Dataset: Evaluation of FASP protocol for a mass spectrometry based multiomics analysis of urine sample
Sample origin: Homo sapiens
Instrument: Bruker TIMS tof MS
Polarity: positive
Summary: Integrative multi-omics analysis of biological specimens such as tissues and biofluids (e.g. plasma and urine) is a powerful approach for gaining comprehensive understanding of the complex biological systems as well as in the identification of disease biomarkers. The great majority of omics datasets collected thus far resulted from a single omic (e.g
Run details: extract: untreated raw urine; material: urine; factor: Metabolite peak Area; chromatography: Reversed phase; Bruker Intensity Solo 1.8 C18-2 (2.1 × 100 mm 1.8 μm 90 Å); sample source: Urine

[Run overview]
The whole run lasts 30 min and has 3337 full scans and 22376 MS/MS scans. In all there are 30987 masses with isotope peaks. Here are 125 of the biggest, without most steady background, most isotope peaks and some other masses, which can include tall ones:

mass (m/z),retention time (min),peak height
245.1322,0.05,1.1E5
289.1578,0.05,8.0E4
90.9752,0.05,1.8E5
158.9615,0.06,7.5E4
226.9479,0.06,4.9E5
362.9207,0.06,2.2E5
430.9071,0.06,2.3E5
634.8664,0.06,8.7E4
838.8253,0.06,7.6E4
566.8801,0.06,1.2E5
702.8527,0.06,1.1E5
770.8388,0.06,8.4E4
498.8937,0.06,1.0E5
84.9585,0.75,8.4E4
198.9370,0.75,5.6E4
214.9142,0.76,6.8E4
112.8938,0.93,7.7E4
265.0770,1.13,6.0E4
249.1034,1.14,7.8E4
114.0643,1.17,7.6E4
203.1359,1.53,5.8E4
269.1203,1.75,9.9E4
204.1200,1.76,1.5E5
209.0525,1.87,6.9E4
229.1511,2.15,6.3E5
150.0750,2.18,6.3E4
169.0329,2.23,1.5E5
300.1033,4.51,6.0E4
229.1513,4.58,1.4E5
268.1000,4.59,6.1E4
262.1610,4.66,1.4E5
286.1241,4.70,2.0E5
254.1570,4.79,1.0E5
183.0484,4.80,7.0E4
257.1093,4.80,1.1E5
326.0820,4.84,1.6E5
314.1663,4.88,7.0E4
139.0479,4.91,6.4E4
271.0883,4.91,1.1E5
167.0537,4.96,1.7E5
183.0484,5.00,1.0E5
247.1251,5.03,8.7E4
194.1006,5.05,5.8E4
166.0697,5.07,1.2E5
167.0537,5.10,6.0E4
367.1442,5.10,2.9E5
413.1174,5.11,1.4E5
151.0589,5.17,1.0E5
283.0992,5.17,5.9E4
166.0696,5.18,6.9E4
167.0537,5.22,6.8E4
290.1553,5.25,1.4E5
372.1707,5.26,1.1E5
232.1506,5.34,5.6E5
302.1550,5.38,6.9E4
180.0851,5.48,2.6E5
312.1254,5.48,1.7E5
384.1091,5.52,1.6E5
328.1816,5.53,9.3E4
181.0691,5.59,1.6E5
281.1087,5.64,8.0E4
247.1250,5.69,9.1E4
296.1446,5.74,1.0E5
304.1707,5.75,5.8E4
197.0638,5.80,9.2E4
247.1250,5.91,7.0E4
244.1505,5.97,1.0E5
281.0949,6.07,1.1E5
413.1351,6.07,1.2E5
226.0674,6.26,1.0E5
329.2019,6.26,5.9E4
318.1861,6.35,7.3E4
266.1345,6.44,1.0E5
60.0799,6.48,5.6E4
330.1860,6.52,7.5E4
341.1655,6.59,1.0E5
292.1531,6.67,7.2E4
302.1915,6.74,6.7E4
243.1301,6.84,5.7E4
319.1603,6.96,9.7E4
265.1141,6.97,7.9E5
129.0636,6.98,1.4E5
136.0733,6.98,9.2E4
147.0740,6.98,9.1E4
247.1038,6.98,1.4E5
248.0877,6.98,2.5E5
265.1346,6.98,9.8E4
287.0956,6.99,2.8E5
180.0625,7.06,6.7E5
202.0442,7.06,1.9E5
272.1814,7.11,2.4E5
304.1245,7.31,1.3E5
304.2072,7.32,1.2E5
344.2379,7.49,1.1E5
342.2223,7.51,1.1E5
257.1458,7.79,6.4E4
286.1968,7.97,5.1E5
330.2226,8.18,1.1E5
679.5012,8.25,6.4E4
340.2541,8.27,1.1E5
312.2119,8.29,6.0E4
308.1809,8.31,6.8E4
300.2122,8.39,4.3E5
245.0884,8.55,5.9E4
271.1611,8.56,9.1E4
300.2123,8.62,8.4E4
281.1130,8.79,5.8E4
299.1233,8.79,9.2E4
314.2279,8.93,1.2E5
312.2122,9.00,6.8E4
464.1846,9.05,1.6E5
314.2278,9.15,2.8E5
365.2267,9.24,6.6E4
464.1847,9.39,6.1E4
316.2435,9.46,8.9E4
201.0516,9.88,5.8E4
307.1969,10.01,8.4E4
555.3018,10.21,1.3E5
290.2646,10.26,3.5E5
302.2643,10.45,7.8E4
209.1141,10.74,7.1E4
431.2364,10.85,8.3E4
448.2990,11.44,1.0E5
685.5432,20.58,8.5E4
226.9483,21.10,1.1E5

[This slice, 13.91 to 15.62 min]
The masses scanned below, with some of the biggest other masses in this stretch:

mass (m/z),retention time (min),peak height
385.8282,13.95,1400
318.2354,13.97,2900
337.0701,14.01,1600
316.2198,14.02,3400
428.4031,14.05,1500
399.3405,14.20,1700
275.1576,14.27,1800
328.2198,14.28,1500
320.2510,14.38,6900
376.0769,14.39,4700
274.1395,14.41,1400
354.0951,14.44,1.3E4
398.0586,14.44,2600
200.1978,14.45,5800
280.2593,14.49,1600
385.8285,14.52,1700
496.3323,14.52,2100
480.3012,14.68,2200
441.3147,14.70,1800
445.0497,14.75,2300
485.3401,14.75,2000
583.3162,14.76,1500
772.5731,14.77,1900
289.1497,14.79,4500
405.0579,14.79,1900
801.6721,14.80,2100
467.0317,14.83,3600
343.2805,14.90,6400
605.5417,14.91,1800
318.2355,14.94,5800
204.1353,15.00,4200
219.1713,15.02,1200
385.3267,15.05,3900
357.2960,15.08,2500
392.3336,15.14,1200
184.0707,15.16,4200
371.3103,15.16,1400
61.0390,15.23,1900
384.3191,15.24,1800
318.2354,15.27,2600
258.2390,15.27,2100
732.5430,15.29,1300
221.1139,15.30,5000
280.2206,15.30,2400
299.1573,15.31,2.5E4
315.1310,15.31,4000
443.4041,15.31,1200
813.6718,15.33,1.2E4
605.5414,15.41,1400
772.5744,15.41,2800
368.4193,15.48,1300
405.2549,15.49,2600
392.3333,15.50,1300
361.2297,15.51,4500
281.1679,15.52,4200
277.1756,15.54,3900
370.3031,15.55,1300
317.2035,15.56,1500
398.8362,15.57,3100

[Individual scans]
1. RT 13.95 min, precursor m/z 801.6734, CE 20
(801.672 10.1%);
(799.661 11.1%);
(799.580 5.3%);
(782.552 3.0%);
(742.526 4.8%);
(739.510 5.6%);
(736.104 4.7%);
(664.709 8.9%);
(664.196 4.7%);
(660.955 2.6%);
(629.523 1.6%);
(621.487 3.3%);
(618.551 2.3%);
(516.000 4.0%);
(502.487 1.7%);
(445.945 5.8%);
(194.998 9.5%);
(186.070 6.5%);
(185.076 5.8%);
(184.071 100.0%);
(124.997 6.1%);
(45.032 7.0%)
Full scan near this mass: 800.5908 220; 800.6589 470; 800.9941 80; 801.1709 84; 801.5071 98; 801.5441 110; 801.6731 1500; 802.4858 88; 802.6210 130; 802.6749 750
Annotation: Ion C46H94N2O6P+, likely [M+H]+ of C46H93N2O6P; structure open.
Peak assignments: 45.032 = C2H5O+; 124.997 = C4HN2O3+; 184.071 = C5H15NO4P+; 801.672 = C46H94N2O6P+ precursor

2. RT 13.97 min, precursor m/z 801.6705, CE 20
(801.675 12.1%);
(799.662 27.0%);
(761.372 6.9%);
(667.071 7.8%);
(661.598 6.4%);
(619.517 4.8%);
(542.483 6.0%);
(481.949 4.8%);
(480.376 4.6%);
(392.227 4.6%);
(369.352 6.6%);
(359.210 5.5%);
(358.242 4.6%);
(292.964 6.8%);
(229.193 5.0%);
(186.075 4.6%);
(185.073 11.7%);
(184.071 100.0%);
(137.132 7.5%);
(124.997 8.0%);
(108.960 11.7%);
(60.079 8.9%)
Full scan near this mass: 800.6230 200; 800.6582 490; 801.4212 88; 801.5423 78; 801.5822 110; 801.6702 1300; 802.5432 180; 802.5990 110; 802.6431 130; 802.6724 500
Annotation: Ion C46H94N2O6P+, likely [M+H]+ of C46H93N2O6P; structure open. This scan alone may not settle the call.
Peak assignments: 60.079 = C3H10N+; 124.997 = C4HN2O3+; 137.132 = C10H17+; 184.071 = C5H15NO4P+; 229.193 = C17H25+; 369.352 = C27H45+; 480.376 = C25H55NO5P+; 619.517 = C34H72N2O5P+ (C12H22O lost); 801.675 = C46H94N2O6P+ precursor

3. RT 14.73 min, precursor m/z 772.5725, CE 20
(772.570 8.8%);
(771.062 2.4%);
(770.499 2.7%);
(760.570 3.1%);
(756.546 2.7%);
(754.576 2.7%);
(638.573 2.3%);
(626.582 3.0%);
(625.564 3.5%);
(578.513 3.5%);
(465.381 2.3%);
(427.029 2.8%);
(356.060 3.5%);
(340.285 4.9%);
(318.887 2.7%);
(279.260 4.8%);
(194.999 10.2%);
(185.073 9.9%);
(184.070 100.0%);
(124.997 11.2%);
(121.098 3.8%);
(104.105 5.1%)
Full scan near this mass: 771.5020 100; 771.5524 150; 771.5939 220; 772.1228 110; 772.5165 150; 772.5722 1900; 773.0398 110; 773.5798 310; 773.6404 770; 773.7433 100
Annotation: Best ion formula, uncertain: C43H83NO8P+.
Peak assignments: 104.105 = C5H14NO+; 124.997 = C2H6O4P+; 184.070 = C5H15NO4P+; 340.285 = C20H38NO3+

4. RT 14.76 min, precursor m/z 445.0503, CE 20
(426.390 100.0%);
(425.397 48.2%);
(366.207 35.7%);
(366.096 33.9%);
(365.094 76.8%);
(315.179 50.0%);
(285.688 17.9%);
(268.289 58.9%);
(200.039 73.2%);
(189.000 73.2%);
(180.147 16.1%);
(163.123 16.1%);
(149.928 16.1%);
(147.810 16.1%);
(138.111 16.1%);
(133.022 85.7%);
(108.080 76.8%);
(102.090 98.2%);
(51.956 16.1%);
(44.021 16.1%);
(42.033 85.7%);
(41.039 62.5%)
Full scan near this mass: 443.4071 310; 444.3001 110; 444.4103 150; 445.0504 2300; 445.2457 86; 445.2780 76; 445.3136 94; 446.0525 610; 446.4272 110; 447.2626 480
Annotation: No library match. Formula: undetermined. Losses from the precursor: SO3 to 365.094. Low-mass fragments fit 42.033 C2H4N+, 41.039 C3H5+.

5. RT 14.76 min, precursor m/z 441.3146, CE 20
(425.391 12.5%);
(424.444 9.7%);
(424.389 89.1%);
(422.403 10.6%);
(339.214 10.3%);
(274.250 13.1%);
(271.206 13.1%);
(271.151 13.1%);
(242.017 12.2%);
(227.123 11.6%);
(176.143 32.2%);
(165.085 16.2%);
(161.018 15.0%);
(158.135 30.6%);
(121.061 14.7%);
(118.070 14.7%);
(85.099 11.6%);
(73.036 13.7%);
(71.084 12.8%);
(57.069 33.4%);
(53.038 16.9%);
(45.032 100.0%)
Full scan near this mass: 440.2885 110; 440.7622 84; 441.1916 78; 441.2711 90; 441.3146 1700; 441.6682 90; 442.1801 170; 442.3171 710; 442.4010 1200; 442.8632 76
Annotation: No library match. Formula: undetermined. Low-mass fragments fit 71.084 C5H11+, 57.069 C4H9+, 45.032 C2H5O+.

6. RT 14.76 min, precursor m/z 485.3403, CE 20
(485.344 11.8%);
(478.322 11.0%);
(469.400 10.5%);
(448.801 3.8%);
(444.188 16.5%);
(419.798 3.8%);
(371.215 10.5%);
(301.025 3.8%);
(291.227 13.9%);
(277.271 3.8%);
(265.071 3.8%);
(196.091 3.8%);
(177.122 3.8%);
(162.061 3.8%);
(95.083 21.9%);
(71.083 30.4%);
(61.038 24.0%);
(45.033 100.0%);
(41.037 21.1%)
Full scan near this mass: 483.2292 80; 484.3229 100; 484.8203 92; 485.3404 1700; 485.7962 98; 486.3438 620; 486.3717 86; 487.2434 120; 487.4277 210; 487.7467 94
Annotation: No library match. Formula: undetermined. Low-mass fragments fit 45.033 C2H5O+, 41.037 C3H5+.

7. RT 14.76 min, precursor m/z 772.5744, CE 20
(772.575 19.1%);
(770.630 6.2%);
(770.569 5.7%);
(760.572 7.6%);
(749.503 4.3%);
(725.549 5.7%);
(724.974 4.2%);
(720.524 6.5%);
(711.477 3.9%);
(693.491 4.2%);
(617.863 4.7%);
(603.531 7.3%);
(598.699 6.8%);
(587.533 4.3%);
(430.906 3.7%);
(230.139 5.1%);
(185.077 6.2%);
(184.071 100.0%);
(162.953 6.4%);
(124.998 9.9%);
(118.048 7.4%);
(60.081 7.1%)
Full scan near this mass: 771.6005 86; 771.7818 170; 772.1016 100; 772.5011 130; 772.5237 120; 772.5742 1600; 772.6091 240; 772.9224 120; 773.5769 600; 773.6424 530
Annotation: Ion C43H83NO8P+, likely [M+H]+ of C43H82NO8P; structure open.
Peak assignments: 60.081 = C3H10N+; 118.048 = C4H8NO3+; 124.998 = C2H6O4P+; 184.071 = C5H15NO4P+; 230.139 = C11H20NO4+; 603.531 = C39H71O4+ (C4H12NO4P lost); 720.524 = C42H75NO6P+; 725.549 = C42H78O7P+ (CH5NO lost); 772.575 = C43H83NO8P+ precursor

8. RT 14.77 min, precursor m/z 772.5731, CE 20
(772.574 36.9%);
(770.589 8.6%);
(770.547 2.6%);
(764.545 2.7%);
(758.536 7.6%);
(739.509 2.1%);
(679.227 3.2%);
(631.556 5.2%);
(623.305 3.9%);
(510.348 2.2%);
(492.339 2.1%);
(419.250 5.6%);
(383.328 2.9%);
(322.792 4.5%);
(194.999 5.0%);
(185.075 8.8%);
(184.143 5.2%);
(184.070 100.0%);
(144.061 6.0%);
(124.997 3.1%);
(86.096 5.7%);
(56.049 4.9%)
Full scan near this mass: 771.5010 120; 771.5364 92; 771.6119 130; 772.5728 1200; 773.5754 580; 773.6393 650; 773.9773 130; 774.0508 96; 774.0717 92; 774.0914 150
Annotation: Best ion formula, uncertain: C43H83NO8P+. This scan alone may not settle the call.
Peak assignments: 56.049 = C3H6N+; 86.096 = C5H12N+; 772.574 = C43H83NO8P+ precursor

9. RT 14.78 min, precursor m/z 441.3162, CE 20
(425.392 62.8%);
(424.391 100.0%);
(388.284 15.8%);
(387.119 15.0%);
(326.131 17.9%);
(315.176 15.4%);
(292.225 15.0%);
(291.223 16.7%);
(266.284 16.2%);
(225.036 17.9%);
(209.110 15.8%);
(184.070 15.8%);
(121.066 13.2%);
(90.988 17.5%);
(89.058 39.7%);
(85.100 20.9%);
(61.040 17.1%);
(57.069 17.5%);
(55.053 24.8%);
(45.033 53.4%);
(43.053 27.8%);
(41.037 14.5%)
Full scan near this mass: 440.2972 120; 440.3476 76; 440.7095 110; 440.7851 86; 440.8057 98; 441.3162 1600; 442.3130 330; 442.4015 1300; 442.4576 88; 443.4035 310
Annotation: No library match. Formula: undetermined. Low-mass fragments fit 89.058 C4H9O2+, 85.100 C6H13+, 57.069 C4H9+, 55.053 C4H7+, 45.033 C2H5O+, 43.053 C3H7+, 41.037 C3H5+. Often a marker: 89.058 (polyethylene glycol unit); isomers are possible.

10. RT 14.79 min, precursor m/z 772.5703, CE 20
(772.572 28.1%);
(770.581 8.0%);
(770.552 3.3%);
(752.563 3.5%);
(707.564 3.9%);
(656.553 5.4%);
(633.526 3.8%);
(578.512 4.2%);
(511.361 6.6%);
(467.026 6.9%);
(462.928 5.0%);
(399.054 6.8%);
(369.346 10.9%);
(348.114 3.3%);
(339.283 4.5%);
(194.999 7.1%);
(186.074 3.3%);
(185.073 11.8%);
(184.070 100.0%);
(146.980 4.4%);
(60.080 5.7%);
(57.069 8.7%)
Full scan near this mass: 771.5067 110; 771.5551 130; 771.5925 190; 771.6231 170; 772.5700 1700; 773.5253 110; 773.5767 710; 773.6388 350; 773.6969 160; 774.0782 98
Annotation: Best ion formula, uncertain: C43H83NO8P+.
Peak assignments: 57.069 = C4H9+; 60.080 = C3H10N+; 184.070 = C5H15NO4P+; 369.346 = C27H45+; 578.512 = C36H68NO4+ (C7H15O4P lost)

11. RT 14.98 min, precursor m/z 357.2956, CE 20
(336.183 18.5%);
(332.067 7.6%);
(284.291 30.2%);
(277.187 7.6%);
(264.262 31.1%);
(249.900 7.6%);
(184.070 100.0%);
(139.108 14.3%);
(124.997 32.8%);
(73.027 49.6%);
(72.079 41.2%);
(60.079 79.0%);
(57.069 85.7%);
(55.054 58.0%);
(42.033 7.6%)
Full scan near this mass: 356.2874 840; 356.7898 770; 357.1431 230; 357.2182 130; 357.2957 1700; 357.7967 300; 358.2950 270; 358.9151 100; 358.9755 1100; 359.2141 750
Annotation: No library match. Formula: undetermined. Low-mass fragments fit 73.027 C3H5O2+, 72.079 C4H10N+, 60.079 C3H10N+, 57.069 C4H9+, 55.054 C4H7+, 42.033 C2H4N+.

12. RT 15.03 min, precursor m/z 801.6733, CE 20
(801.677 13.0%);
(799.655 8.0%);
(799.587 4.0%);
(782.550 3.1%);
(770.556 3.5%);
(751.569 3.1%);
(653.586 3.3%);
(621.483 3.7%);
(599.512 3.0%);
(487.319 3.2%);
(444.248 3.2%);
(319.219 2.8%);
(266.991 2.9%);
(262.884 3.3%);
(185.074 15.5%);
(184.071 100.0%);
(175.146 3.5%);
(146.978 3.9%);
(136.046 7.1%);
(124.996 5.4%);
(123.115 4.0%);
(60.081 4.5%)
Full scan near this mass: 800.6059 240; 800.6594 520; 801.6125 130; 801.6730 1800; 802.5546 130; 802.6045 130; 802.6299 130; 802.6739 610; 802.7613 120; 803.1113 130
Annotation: Ion C46H94N2O6P+, likely [M+H]+ of C46H93N2O6P; structure open.
Peak assignments: 60.081 = C3H10N+; 123.115 = C9H15+; 124.996 = C4HN2O3+; 184.071 = C5H15NO4P+; 801.677 = C46H94N2O6P+ precursor

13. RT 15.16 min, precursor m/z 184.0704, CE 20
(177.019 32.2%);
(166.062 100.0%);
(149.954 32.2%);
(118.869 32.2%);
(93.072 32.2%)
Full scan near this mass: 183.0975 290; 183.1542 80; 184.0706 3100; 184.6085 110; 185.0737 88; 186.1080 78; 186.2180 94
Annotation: Ion formula C5H15NO4P+; adduct and structure open. May be an in-source fragment.
Peak assignments: 166.062 = C5H13NO3P+ (H2O lost)

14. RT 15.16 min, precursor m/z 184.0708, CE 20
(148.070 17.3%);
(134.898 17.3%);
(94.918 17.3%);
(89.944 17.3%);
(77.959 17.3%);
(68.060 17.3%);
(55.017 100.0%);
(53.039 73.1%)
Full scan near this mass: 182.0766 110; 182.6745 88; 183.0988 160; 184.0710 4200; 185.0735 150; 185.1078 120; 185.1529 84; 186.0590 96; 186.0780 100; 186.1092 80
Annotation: Ion formula C5H15NO4P+; adduct and structure open. May be an in-source fragment.
Peak assignments: 53.039 = C4H5+; 55.017 = C3H3O+

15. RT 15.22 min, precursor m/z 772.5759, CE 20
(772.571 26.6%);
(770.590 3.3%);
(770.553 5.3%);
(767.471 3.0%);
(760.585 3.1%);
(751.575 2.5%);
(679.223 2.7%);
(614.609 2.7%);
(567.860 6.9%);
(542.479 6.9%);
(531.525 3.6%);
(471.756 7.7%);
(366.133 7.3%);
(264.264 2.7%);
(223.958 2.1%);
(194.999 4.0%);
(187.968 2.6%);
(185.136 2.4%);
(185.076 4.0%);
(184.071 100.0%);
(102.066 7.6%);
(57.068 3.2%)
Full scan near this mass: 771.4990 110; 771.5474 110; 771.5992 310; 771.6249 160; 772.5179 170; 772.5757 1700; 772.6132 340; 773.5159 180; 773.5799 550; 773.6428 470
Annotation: Best ion formula, uncertain: C43H83NO8P+.
Peak assignments: 184.071 = C5H15NO4P+; 542.479 = C32H64NO5+

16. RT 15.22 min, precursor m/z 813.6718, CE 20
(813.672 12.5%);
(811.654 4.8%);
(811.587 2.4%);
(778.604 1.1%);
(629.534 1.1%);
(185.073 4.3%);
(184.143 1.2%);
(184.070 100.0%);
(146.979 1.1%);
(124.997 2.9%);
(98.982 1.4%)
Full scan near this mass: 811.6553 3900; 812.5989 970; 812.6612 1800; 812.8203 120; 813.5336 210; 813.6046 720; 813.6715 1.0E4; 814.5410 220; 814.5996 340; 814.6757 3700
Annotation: [M+H]+ of SM 42:2;O2, C47H93N2O6P.
Peak assignments: 184.070 = C5H15NO4P+; 813.672 = C47H94N2O6P+ precursor

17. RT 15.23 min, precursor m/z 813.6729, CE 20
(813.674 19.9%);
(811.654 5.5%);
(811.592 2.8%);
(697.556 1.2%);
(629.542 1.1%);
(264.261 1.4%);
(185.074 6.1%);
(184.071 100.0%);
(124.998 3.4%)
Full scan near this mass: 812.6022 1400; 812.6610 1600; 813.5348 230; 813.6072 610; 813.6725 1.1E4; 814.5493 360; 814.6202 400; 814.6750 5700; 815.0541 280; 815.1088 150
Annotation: [M+H]+ of SM 42:2;O2, C47H93N2O6P.
Peak assignments: 184.071 = C5H15NO4P+; 813.674 = C47H94N2O6P+ precursor

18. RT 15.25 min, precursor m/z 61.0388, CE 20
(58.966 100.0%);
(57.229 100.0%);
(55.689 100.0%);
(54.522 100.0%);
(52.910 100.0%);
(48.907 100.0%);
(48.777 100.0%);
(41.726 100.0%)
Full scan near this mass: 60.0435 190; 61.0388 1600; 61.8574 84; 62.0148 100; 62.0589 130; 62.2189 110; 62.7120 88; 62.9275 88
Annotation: Best ion formula, uncertain: CH5N2O+. Much of the strong signal is not assigned to this ion.

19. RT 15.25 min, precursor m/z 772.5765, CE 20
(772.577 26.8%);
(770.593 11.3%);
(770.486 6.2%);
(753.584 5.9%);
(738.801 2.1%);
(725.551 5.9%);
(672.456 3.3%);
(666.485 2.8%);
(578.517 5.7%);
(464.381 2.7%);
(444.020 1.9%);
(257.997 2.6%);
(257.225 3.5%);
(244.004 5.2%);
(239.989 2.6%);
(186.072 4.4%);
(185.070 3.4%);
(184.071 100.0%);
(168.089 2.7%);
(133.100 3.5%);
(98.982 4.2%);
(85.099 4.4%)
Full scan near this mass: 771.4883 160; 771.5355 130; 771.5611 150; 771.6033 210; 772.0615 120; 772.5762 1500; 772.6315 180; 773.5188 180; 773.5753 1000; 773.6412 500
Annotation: Ion formula C43H83NO8P+; adduct and structure open.
Peak assignments: 85.099 = C6H13+; 98.982 = H4O4P+; 184.071 = C5H15NO4P+; 725.551 = C42H78O7P+ (CH5NO lost); 772.577 = C43H83NO8P+ precursor

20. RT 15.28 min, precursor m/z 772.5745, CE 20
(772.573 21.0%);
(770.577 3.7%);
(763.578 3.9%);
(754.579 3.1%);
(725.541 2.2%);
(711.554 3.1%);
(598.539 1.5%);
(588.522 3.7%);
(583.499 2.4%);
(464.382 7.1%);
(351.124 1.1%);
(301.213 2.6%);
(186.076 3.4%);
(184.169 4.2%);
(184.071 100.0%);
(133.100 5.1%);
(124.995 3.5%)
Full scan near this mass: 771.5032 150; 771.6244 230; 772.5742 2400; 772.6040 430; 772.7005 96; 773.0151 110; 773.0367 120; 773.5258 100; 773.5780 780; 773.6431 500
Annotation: Best ion formula, uncertain: C43H83NO8P+.
Peak assignments: 133.100 = C10H13+; 184.071 = C5H15NO4P+; 184.169 = C11H22NO+; 464.382 = C25H55NO4P+; 772.573 = C43H83NO8P+ precursor

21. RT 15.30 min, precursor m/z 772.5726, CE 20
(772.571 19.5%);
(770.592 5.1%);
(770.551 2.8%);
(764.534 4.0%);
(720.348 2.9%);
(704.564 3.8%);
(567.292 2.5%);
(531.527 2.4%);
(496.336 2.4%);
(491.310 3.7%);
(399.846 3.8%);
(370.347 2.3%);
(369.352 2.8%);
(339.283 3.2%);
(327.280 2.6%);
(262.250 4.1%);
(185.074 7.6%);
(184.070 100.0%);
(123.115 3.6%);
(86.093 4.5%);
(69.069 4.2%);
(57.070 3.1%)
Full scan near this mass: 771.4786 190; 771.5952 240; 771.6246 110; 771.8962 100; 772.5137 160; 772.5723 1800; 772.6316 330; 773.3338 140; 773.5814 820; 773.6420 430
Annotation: Ion formula C43H83NO8P+; adduct and structure open.
Peak assignments: 69.069 = C5H9+; 262.250 = C18H32N+

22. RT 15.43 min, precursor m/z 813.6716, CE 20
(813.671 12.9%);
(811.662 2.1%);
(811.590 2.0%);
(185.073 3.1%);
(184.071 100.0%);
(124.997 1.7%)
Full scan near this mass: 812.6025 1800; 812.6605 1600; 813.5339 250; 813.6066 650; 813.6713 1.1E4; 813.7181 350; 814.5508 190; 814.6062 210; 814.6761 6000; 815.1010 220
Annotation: [M+H]+ of SM 42:2;O2, C47H93N2O6P.
Peak assignments: 184.071 = C5H15NO4P+; 813.671 = C47H94N2O6P+ precursor

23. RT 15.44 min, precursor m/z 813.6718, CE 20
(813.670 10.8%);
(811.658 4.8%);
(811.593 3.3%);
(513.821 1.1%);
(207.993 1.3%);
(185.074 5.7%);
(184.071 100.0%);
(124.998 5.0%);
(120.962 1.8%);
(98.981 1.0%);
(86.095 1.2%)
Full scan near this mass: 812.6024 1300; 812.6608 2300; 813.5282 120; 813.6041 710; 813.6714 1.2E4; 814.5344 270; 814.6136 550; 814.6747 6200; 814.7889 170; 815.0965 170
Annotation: [M+H]+ of SM 42:2;O2, C47H93N2O6P.
Peak assignments: 184.071 = C5H15NO4P+

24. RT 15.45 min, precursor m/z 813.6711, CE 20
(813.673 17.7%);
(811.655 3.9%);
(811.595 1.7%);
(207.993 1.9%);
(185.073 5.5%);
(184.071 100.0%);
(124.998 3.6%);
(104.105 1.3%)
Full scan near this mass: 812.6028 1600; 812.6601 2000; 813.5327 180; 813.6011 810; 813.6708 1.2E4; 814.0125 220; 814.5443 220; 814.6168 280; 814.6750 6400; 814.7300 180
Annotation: [M+H]+ of SM 42:2;O2, C47H93N2O6P.
Peak assignments: 184.071 = C5H15NO4P+; 813.673 = C47H94N2O6P+ precursor

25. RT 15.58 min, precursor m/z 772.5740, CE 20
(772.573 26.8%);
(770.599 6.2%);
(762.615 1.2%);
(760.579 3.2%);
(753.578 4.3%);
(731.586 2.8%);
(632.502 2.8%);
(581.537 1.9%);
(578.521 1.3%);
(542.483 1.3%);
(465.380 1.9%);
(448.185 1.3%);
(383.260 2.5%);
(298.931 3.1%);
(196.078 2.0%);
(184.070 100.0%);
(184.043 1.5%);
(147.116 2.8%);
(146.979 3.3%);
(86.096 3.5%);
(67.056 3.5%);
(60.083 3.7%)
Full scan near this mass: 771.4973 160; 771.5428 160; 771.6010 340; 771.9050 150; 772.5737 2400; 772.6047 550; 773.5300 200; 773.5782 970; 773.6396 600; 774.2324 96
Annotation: Ion C43H83NO8P+, likely [M+H]+ of C43H82NO8P; structure open. Class: Glycerophospholipids.
Peak assignments: 184.070 = C5H15NO4P+; 772.573 = C43H83NO8P+ precursor

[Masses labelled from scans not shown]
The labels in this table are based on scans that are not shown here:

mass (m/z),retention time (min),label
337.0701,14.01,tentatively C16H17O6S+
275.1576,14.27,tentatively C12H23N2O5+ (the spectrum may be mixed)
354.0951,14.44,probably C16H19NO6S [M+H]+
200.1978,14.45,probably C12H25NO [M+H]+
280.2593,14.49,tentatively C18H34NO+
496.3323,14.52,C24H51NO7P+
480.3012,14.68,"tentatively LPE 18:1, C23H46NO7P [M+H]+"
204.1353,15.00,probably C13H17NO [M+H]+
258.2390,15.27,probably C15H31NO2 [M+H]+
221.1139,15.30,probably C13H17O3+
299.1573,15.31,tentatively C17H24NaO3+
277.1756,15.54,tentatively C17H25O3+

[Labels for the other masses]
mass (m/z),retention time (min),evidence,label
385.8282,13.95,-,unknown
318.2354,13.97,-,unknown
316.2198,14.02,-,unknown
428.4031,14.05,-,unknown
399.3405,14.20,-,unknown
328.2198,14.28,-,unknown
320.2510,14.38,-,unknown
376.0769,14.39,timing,probably [M+Na]+ of the molecule that gives 354.0951 (C16H19NO6S)
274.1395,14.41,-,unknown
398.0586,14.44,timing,probably [M+2Na-H]+ of the molecule that gives 354.0951 (C16H19NO6S)
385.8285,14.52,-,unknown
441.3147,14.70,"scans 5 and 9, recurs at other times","unknown (perhaps background, or a peak's tail)"
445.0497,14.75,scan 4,unknown
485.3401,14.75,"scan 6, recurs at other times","unknown (perhaps background, or a peak's tail)"
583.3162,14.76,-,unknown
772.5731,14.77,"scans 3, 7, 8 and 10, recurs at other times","probably C43H82NO8P [M+H]+ (perhaps background, or a peak's tail)"
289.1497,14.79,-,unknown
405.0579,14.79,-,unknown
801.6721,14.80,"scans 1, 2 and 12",probably C46H93N2O6P [M+H]+
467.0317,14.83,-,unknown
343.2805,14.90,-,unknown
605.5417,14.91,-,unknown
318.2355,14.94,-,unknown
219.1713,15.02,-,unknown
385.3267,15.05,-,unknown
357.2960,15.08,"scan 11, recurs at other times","unknown (perhaps background, or a peak's tail)"
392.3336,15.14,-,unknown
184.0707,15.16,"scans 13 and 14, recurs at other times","probably C5H15NO4P+ (perhaps background, or a peak's tail)"
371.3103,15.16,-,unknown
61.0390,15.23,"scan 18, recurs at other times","tentatively CH5N2O+ (the spectrum may be mixed) (perhaps background, or a peak's tail)"
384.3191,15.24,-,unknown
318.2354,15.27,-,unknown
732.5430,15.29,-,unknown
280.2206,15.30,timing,probably [M+Na]+ of the molecule that gives 258.2390 (C15H31NO2)
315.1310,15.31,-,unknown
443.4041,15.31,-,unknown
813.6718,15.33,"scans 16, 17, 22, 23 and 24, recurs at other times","SM 42:2;O2, C47H93N2O6P [M+H]+ (perhaps background, or a peak's tail)"
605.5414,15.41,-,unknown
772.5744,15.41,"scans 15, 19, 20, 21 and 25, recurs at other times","probably C43H82NO8P [M+H]+ (perhaps background, or a peak's tail)"
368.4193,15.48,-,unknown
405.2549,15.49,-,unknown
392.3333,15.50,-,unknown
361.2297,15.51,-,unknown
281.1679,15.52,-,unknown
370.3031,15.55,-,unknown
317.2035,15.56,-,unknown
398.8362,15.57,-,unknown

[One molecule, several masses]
- At 14.44 min, 3 masses probably come from one molecule, C16H19NO6S: 354.0951 [M+H]+, 376.0769 [M+Na]+ and 398.0586 [M+2Na-H]+.
- At 15.27 min, 2 masses probably come from one molecule, C15H31NO2: 258.2390 [M+H]+ and 280.2206 [M+Na]+.